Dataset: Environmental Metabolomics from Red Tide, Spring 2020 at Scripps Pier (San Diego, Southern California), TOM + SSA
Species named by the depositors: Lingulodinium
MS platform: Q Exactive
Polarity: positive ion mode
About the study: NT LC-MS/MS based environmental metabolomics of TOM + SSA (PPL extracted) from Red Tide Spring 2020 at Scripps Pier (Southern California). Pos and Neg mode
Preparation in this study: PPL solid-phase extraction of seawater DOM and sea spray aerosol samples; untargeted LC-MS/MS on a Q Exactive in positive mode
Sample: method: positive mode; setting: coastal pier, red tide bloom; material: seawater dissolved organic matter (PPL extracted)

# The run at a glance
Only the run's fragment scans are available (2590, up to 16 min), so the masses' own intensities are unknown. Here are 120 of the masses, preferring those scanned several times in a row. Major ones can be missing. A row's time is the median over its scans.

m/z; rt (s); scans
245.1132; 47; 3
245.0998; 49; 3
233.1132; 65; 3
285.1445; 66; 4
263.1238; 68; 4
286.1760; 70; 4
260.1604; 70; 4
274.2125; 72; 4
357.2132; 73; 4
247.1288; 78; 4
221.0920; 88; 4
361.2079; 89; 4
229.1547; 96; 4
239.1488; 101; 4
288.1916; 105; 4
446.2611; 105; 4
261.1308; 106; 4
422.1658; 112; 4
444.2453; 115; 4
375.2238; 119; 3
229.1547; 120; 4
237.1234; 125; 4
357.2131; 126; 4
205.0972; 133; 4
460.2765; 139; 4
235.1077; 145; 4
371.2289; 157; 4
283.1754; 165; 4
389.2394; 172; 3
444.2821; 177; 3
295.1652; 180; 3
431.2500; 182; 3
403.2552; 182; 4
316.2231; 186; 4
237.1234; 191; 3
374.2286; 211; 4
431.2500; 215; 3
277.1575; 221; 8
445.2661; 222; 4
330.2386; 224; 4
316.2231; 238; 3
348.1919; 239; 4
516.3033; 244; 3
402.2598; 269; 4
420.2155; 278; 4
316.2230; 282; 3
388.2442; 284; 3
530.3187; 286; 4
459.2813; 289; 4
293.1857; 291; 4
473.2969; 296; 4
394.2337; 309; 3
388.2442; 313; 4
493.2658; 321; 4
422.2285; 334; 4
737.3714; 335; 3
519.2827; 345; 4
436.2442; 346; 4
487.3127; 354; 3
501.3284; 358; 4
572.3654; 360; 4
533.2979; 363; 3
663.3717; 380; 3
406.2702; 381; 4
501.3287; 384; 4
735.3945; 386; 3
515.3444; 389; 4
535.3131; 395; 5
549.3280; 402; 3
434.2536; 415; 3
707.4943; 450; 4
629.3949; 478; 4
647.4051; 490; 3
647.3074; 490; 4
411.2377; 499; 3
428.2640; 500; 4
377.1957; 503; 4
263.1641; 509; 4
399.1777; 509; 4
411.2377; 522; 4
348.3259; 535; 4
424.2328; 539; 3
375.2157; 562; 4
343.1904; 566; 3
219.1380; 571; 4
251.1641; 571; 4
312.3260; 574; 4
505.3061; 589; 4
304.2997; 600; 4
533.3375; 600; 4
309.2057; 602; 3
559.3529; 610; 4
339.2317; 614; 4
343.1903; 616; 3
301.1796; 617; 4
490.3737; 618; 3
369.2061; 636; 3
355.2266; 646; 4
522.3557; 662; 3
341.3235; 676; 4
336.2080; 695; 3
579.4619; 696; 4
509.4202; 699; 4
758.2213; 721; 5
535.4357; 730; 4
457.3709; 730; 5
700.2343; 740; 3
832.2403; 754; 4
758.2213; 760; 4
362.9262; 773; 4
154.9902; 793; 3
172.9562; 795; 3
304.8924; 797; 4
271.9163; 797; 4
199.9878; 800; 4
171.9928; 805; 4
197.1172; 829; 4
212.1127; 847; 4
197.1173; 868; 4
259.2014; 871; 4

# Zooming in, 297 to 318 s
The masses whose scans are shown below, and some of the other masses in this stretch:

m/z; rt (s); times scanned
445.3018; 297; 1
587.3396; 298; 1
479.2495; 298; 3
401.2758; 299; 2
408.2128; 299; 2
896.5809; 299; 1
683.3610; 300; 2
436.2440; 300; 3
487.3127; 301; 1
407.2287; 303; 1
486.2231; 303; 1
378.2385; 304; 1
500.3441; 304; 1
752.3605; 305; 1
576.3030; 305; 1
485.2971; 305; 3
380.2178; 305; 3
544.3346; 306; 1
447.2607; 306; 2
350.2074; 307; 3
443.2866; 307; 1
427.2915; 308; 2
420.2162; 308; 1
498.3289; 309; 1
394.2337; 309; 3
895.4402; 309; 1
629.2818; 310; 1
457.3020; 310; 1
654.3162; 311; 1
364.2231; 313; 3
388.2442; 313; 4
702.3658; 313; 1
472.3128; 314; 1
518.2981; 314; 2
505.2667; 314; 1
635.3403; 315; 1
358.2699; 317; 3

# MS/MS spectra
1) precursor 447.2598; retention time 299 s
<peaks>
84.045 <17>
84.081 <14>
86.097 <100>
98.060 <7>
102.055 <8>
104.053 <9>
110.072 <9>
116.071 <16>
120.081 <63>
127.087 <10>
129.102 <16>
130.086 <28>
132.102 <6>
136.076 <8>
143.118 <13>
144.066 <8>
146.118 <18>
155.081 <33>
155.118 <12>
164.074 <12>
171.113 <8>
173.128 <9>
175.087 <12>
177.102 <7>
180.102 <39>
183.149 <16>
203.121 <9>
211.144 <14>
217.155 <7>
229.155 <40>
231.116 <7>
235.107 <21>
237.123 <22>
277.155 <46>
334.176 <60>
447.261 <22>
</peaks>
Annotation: Likely formula C23H34N4O5 ([M+H]+, ion C23H35N4O5+). Likely class: Polypeptides. This scan alone may not settle the call.
Annotated peaks: 447.261 C23H35N4O5+ (precursor); 334.176 C17H24N3O4+ loss of C6H11NO; 277.155 C15H21N2O3+ loss of C8H14N2O2; 237.123 C12H17N2O3+; 235.107 C12H15N2O3+; 231.116 C18H15+; 229.155 C11H21N2O3+; 217.155 C10H21N2O3+; 211.144 C11H19N2O2+; 183.149 C10H19N2O+; 180.102 C10H14NO2+; 177.102 C10H13N2O+; 175.087 C10H11N2O+; 173.128 C8H17N2O2+; 171.113 C8H15N2O2+; 155.118 C8H15N2O+; 155.081 C7H11N2O2+; 146.118 C7H16NO2+; 144.066 C6H10NO3+; 143.118 C7H15N2O+; 136.076 C8H10NO+; 132.102 C6H14NO2+; 130.086 C6H12NO2+; 127.087 C6H11N2O+; 116.071 C5H10NO2+; 110.072 C5H8N3+; 102.055 C4H8NO2+; 98.060 C5H8NO+; 86.097 C5H12N+; 84.081 C5H10N+; 84.045 C4H6NO+

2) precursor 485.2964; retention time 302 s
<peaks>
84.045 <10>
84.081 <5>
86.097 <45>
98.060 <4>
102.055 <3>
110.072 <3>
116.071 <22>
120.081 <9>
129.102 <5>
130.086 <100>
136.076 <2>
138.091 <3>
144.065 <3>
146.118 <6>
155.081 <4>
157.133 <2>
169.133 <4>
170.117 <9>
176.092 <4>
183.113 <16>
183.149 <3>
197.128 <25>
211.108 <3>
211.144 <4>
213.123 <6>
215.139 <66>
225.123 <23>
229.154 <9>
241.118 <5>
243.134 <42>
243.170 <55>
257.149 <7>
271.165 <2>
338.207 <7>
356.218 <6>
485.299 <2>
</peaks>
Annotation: Likely formula C23H40N4O7 ([M+H]+, ion C23H41N4O7+).
Annotated peaks: 485.299 C23H41N4O7+ (precursor); 356.218 C17H30N3O5+ loss of C6H11NO2; 338.207 C17H28N3O4+ loss of C6H13NO3; 257.149 C12H21N2O4+; 243.170 C12H23N2O3+; 243.134 C11H19N2O4+; 241.118 C11H17N2O4+; 229.154 C11H21N2O3+; 225.123 C11H17N2O3+; 215.139 C10H19N2O3+; 213.123 C10H17N2O3+; 197.128 C10H17N2O2+; 183.113 C9H15N2O2+; 170.117 C9H16NO2+; 146.118 C7H16NO2+; 130.086 C6H12NO2+; 116.071 C5H10NO2+; 86.097 C5H12N+; 84.081 C5H10N+; 84.045 C4H6NO+

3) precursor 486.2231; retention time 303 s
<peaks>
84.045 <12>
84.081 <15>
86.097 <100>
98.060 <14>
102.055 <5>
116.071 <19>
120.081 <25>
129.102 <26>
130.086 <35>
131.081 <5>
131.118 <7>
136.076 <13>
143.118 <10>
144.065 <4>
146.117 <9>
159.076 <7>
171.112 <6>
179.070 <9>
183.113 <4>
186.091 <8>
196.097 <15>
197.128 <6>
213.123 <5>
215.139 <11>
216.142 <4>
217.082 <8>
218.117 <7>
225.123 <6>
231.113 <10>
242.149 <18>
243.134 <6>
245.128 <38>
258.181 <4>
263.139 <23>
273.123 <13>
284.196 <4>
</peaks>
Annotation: Low-mass fragments fit 159.076 C6H11N2O3+, 146.117 C7H16NO2+, 143.118 C7H15N2O+, 136.076 C8H10NO+, 131.118 C6H15N2O+, 130.086 C6H12NO2+, 116.071 C5H10NO2+, 98.060 C5H8NO+, 86.097 C5H12N+, 84.081 C5H10N+, 84.045 C4H6NO+. Formula candidates: C25H32N3O7+ 0.49. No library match.

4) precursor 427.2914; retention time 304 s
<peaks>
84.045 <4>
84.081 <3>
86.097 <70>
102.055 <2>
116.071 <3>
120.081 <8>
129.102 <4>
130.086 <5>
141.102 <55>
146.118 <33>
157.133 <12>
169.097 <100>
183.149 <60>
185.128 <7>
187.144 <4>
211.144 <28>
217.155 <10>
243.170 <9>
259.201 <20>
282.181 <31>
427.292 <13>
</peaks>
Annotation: Ion formula probably C21H39N4O5+. This ion alone may not settle the call.
Annotated peaks: 427.292 C21H39N4O5+ (precursor); 282.181 C14H24N3O3+ loss of C7H15NO2; 259.201 C13H27N2O3+ loss of C8H12N2O2; 243.170 C12H23N2O3+ loss of C9H16N2O2; 217.155 C10H21N2O3+; 211.144 C11H19N2O2+; 187.144 C9H19N2O2+; 185.128 C9H17N2O2+; 183.149 C10H19N2O+; 169.097 C8H13N2O2+; 157.133 C8H17N2O+; 146.118 C7H16NO2+; 141.102 C7H13N2O+; 130.086 C6H12NO2+; 86.097 C5H12N+

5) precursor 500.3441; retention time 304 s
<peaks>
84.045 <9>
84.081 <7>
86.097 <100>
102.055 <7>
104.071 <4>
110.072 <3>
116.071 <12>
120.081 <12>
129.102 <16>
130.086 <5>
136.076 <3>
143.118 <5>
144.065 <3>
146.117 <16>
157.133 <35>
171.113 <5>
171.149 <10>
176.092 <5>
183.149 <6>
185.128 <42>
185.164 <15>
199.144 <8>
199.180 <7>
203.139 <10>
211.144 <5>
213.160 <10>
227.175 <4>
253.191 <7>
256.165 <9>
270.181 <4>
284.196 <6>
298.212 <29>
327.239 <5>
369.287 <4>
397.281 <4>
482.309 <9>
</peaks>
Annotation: Likely formula C24H45N5O6 ([M+H]+, ion C24H46N5O6+).
Annotated peaks: 327.239 C16H31N4O3+ loss of C8H15NO3; 298.212 C15H28N3O3+; 284.196 C14H26N3O3+; 256.165 C12H22N3O3+; 253.191 C14H25N2O2+; 213.160 C11H21N2O2+; 211.144 C11H19N2O2+; 203.139 C9H19N2O3+; 199.180 C11H23N2O+; 199.144 C10H19N2O2+; 185.164 C10H21N2O+; 185.128 C9H17N2O2+; 183.149 C10H19N2O+; 176.092 C7H14NO4+; 171.149 C9H19N2O+; 171.113 C8H15N2O2+; 157.133 C8H17N2O+; 146.117 C7H16NO2+; 143.118 C7H15N2O+; 130.086 C6H12NO2+; 116.071 C5H10NO2+; 102.055 C4H8NO2+; 86.097 C5H12N+; 84.081 C5H10N+; 84.045 C4H6NO+

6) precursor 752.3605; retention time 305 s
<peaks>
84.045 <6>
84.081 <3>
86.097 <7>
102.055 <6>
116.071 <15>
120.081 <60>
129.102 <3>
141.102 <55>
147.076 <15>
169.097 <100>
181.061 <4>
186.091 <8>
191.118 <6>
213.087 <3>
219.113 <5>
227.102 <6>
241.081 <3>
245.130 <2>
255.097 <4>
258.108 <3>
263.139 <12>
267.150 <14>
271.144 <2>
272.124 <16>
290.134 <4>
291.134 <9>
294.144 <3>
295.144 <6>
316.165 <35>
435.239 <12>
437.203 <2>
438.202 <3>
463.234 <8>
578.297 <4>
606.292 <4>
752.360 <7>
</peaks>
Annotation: Low-mass fragments fit 169.097 C8H13N2O2+, 147.076 C5H11N2O3+, 141.102 C7H13N2O+, 116.071 C5H10NO2+, 102.055 C4H8NO2+, 86.097 C5H12N+, 84.045 C4H6NO+. No formula scored well. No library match.

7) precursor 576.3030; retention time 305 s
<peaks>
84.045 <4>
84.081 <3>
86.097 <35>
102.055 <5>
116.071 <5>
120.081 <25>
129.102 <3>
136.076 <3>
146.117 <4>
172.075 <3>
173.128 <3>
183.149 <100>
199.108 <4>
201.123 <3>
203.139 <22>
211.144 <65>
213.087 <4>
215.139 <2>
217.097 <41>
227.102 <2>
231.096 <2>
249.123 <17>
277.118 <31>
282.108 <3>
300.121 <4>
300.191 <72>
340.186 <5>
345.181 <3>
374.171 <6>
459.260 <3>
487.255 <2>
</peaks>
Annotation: Likely formula C28H41N5O8 ([M+H]+, ion C28H42N5O8+).
Annotated peaks: 374.171 C19H24N3O5+; 340.186 C16H26N3O5+; 300.191 C14H26N3O4+; 277.118 C14H17N2O4+; 249.123 C13H17N2O3+; 217.097 C12H13N2O2+; 211.144 C11H19N2O2+; 203.139 C9H19N2O3+; 183.149 C10H19N2O+; 146.117 C7H16NO2+; 116.071 C5H10NO2+; 102.055 C4H8NO2+; 86.097 C5H12N+

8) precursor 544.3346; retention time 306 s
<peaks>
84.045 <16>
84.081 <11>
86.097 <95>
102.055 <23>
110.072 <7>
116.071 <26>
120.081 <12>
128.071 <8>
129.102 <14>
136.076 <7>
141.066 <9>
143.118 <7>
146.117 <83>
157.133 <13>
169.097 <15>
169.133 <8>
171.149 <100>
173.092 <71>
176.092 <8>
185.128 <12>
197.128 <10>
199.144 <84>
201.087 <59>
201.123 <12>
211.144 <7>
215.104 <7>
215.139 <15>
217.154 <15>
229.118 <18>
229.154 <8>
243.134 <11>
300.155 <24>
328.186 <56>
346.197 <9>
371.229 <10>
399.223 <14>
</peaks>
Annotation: Likely formula C25H45N5O8 ([M+H]+, ion C25H46N5O8+). This scan alone may not settle the call.
Annotated peaks: 399.223 C18H31N4O6+ loss of C7H15NO2; 371.229 C17H31N4O5+ loss of C8H15NO3; 346.197 C15H28N3O6+ loss of C10H18N2O2; 328.186 C15H26N3O5+; 300.155 C13H22N3O5+; 243.134 C11H19N2O4+; 229.118 C10H17N2O4+; 217.154 C10H21N2O3+; 215.139 C10H19N2O3+; 215.104 C9H15N2O4+; 211.144 C11H19N2O2+; 201.123 C9H17N2O3+; 201.087 C8H13N2O4+; 199.144 C10H19N2O2+; 197.128 C10H17N2O2+; 185.128 C9H17N2O2+; 176.092 C7H14NO4+; 173.092 C7H13N2O3+; 171.149 C9H19N2O+; 169.133 C9H17N2O+; 169.097 C8H13N2O2+; 157.133 C8H17N2O+; 146.117 C7H16NO2+; 143.118 C7H15N2O+; 141.066 C6H9N2O2+; 136.076 C8H10NO+; 128.071 C6H10NO2+; 116.071 C5H10NO2+; 110.072 C5H8N3+; 102.055 C4H8NO2+; 86.097 C5H12N+; 84.081 C5H10N+; 84.045 C4H6NO+

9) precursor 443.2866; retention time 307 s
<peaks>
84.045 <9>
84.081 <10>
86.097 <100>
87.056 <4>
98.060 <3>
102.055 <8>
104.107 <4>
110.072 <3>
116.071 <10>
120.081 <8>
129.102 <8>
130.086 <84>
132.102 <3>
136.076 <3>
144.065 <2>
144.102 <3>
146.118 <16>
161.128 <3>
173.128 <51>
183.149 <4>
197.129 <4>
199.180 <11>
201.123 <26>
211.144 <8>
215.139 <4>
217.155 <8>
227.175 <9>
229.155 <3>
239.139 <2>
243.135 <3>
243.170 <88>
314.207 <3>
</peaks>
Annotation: Ion formula probably C21H39N4O6+. The call may need more than this one scan.
Annotated peaks: 243.170 C12H23N2O3+; 227.175 C12H23N2O2+; 217.155 C10H21N2O3+; 215.139 C10H19N2O3+; 211.144 C11H19N2O2+; 201.123 C9H17N2O3+; 199.180 C11H23N2O+; 183.149 C10H19N2O+; 173.128 C8H17N2O2+; 146.118 C7H16NO2+; 130.086 C6H12NO2+; 116.071 C5H10NO2+; 102.055 C4H8NO2+; 86.097 C5H12N+; 84.081 C5H10N+; 84.045 C4H6NO+

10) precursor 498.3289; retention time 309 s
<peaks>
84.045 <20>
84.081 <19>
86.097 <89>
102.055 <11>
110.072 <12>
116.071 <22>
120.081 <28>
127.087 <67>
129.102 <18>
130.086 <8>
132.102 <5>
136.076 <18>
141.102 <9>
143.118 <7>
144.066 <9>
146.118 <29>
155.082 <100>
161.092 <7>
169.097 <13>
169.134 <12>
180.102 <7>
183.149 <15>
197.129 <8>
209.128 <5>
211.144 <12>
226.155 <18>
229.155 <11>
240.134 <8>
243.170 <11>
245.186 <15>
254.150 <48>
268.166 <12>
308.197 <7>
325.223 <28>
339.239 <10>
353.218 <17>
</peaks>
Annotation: Ion formula probably C24H44N5O6+. This ion alone may not settle the call.
Annotated peaks: 353.218 C17H29N4O4+ loss of C7H15NO2; 339.239 C17H31N4O3+ loss of C7H13NO3; 325.223 C16H29N4O3+ loss of C8H15NO3; 308.197 C16H26N3O3+ loss of C8H18N2O3; 268.166 C13H22N3O3+; 254.150 C12H20N3O3+; 245.186 C12H25N2O3+; 243.170 C12H23N2O3+; 240.134 C11H18N3O3+; 229.155 C11H21N2O3+; 226.155 C11H20N3O2+; 211.144 C11H19N2O2+; 209.128 C11H17N2O2+; 197.129 C10H17N2O2+; 183.149 C10H19N2O+; 180.102 C10H14NO2+; 169.134 C9H17N2O+; 169.097 C8H13N2O2+; 161.092 C6H13N2O3+; 155.082 C7H11N2O2+; 146.118 C7H16NO2+; 144.066 C6H10NO3+; 143.118 C7H15N2O+; 141.102 C7H13N2O+; 136.076 C8H10NO+; 132.102 C6H14NO2+; 130.086 C6H12NO2+; 127.087 C6H11N2O+; 116.071 C5H10NO2+; 110.072 C5H8N3+; 102.055 C4H8NO2+; 86.097 C5H12N+; 84.081 C5H10N+; 84.045 C4H6NO+

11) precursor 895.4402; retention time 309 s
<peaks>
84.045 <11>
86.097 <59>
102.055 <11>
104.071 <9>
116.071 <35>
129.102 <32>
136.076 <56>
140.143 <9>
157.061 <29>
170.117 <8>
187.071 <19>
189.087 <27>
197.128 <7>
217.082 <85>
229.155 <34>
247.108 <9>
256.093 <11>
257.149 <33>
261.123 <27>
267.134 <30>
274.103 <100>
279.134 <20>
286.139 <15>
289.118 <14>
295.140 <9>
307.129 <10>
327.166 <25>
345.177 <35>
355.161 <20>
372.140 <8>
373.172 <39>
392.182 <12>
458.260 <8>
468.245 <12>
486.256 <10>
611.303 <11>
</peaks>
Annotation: Low-mass fragments fit 170.117 C9H16NO2+, 157.061 C6H9N2O3+, 140.143 C9H18N+, 136.076 C8H10NO+, 116.071 C5H10NO2+, 104.071 C4H10NO2+, 102.055 C4H8NO2+, 86.097 C5H12N+. No formula scored well. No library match.

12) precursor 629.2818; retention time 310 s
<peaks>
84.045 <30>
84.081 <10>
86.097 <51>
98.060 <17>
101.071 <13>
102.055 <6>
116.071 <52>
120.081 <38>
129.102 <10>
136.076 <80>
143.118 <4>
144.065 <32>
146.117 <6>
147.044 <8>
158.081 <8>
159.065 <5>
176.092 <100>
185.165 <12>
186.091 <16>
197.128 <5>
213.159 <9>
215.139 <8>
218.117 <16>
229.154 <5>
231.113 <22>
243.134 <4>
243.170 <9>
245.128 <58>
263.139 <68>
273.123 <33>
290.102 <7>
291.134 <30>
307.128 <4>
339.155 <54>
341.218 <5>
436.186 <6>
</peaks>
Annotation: Low-mass fragments fit 158.081 C7H12NO3+, 146.117 C7H16NO2+, 144.065 C6H10NO3+, 136.076 C8H10NO+, 116.071 C5H10NO2+, 102.055 C4H8NO2+, 101.071 C4H9N2O+, 98.060 C5H8NO+, 86.097 C5H12N+, 84.081 C5H10N+, 84.045 C4H6NO+. Formula candidates: C31H41N4O10+ 0.09. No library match.

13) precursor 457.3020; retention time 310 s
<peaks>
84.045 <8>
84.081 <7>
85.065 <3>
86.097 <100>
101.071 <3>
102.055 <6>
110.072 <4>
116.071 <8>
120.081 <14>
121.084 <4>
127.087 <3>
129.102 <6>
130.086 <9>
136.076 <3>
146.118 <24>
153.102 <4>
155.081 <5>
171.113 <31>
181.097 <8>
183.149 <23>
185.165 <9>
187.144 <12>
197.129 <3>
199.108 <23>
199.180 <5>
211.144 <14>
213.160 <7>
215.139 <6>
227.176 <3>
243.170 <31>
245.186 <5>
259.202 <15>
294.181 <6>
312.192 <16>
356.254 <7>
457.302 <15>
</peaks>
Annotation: Ion formula probably C22H41N4O6+.
Annotated peaks: 457.302 C22H41N4O6+ (precursor); 356.254 C18H34N3O4+ loss of C4H7NO2; 312.192 C15H26N3O4+ loss of C7H15NO2; 294.181 C15H24N3O3+ loss of C7H17NO3; 259.202 C13H27N2O3+ loss of C9H14N2O3; 245.186 C12H25N2O3+; 243.170 C12H23N2O3+; 215.139 C10H19N2O3+; 213.160 C11H21N2O2+; 211.144 C11H19N2O2+; 199.180 C11H23N2O+; 199.108 C9H15N2O3+; 187.144 C9H19N2O2+; 185.165 C10H21N2O+; 183.149 C10H19N2O+; 181.097 C9H13N2O2+; 171.113 C8H15N2O2+; 155.081 C7H11N2O2+; 146.118 C7H16NO2+; 130.086 C6H12NO2+; 116.071 C5H10NO2+; 102.055 C4H8NO2+; 86.097 C5H12N+; 84.081 C5H10N+; 84.045 C4H6NO+
Ranked candidates for C22H40N4O6 [M+H]+: COC(=O)C(CC(C)C)NC(=O)C(CC(C)C)NC(=O)C(CC(C)C)NC(=O)C(C)=NO, p=0.13; not listed, p=0.87

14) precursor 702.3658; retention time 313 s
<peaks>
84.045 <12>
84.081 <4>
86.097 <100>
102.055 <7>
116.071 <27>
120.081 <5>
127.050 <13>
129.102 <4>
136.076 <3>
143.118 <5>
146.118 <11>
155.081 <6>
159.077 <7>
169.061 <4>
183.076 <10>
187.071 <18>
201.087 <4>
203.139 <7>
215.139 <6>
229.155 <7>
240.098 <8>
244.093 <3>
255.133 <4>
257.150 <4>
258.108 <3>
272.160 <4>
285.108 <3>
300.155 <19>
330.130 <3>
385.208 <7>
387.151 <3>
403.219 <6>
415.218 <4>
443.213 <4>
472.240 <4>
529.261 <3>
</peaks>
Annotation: Low-mass fragments fit 159.077 C6H11N2O3+, 155.081 C7H11N2O2+, 146.118 C7H16NO2+, 127.050 C5H7N2O2+, 116.071 C5H10NO2+, 102.055 C4H8NO2+. No formula scored well. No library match.

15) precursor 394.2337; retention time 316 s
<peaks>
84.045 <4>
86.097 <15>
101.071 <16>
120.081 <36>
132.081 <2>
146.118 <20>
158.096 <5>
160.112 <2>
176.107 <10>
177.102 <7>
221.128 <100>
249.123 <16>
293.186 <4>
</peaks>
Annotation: Likely formula C20H31N3O5 ([M+H]+, ion C20H32N3O5+).
Annotated peaks: 293.186 C16H25N2O3+ loss of C4H7NO2; 249.123 C13H17N2O3+ loss of C7H15NO2; 221.128 C12H17N2O2+ loss of C8H15NO3; 177.102 C10H13N2O+; 176.107 C11H14NO+; 158.096 C11H12N+; 146.118 C7H16NO2+; 101.071 C4H9N2O+; 86.097 C5H12N+; 84.045 C4H6NO+
Ranked candidates for C20H31N3O5 [M+H]+: COC(=O)C(CC(C)C)NC(=O)C(Cc1ccccc1)NC(=O)C(N)C(C)O (in silico), p=0.15; CCC(C)C(NC(=O)C(Cc1ccccc1)NC(=O)C(N)C(C)O)C(=O)OC (in silico), p=0.06; not listed, p=0.79

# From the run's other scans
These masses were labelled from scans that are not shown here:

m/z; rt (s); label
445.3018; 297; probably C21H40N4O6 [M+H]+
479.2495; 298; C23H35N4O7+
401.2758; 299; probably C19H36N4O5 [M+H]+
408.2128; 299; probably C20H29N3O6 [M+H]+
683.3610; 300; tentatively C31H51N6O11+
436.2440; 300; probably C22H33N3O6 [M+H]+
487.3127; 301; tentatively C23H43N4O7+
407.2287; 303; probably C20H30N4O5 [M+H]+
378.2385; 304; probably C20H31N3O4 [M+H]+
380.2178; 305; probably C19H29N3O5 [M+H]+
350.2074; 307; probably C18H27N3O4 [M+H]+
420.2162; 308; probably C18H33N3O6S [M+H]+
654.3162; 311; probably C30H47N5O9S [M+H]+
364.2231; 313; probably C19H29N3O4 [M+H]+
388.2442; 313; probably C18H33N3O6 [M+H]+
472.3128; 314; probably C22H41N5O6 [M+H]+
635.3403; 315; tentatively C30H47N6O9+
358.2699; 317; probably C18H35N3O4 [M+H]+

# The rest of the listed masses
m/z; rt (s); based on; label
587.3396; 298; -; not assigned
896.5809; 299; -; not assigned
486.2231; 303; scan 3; not assigned
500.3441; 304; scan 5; probably C24H45N5O6 [M+H]+
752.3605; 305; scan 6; not assigned
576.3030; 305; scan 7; probably C28H41N5O8 [M+H]+
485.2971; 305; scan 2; probably C23H40N4O7 [M+H]+
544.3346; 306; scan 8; probably C25H45N5O8 [M+H]+
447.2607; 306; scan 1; probably C23H34N4O5 [M+H]+
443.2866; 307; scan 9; tentatively C21H39N4O6+
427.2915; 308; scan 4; tentatively C21H39N4O5+
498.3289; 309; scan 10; tentatively C24H44N5O6+
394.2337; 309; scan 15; probably C20H31N3O5 [M+H]+
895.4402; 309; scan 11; not assigned
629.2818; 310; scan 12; not assigned
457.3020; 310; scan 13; tentatively C22H41N4O6+
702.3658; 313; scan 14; not assigned
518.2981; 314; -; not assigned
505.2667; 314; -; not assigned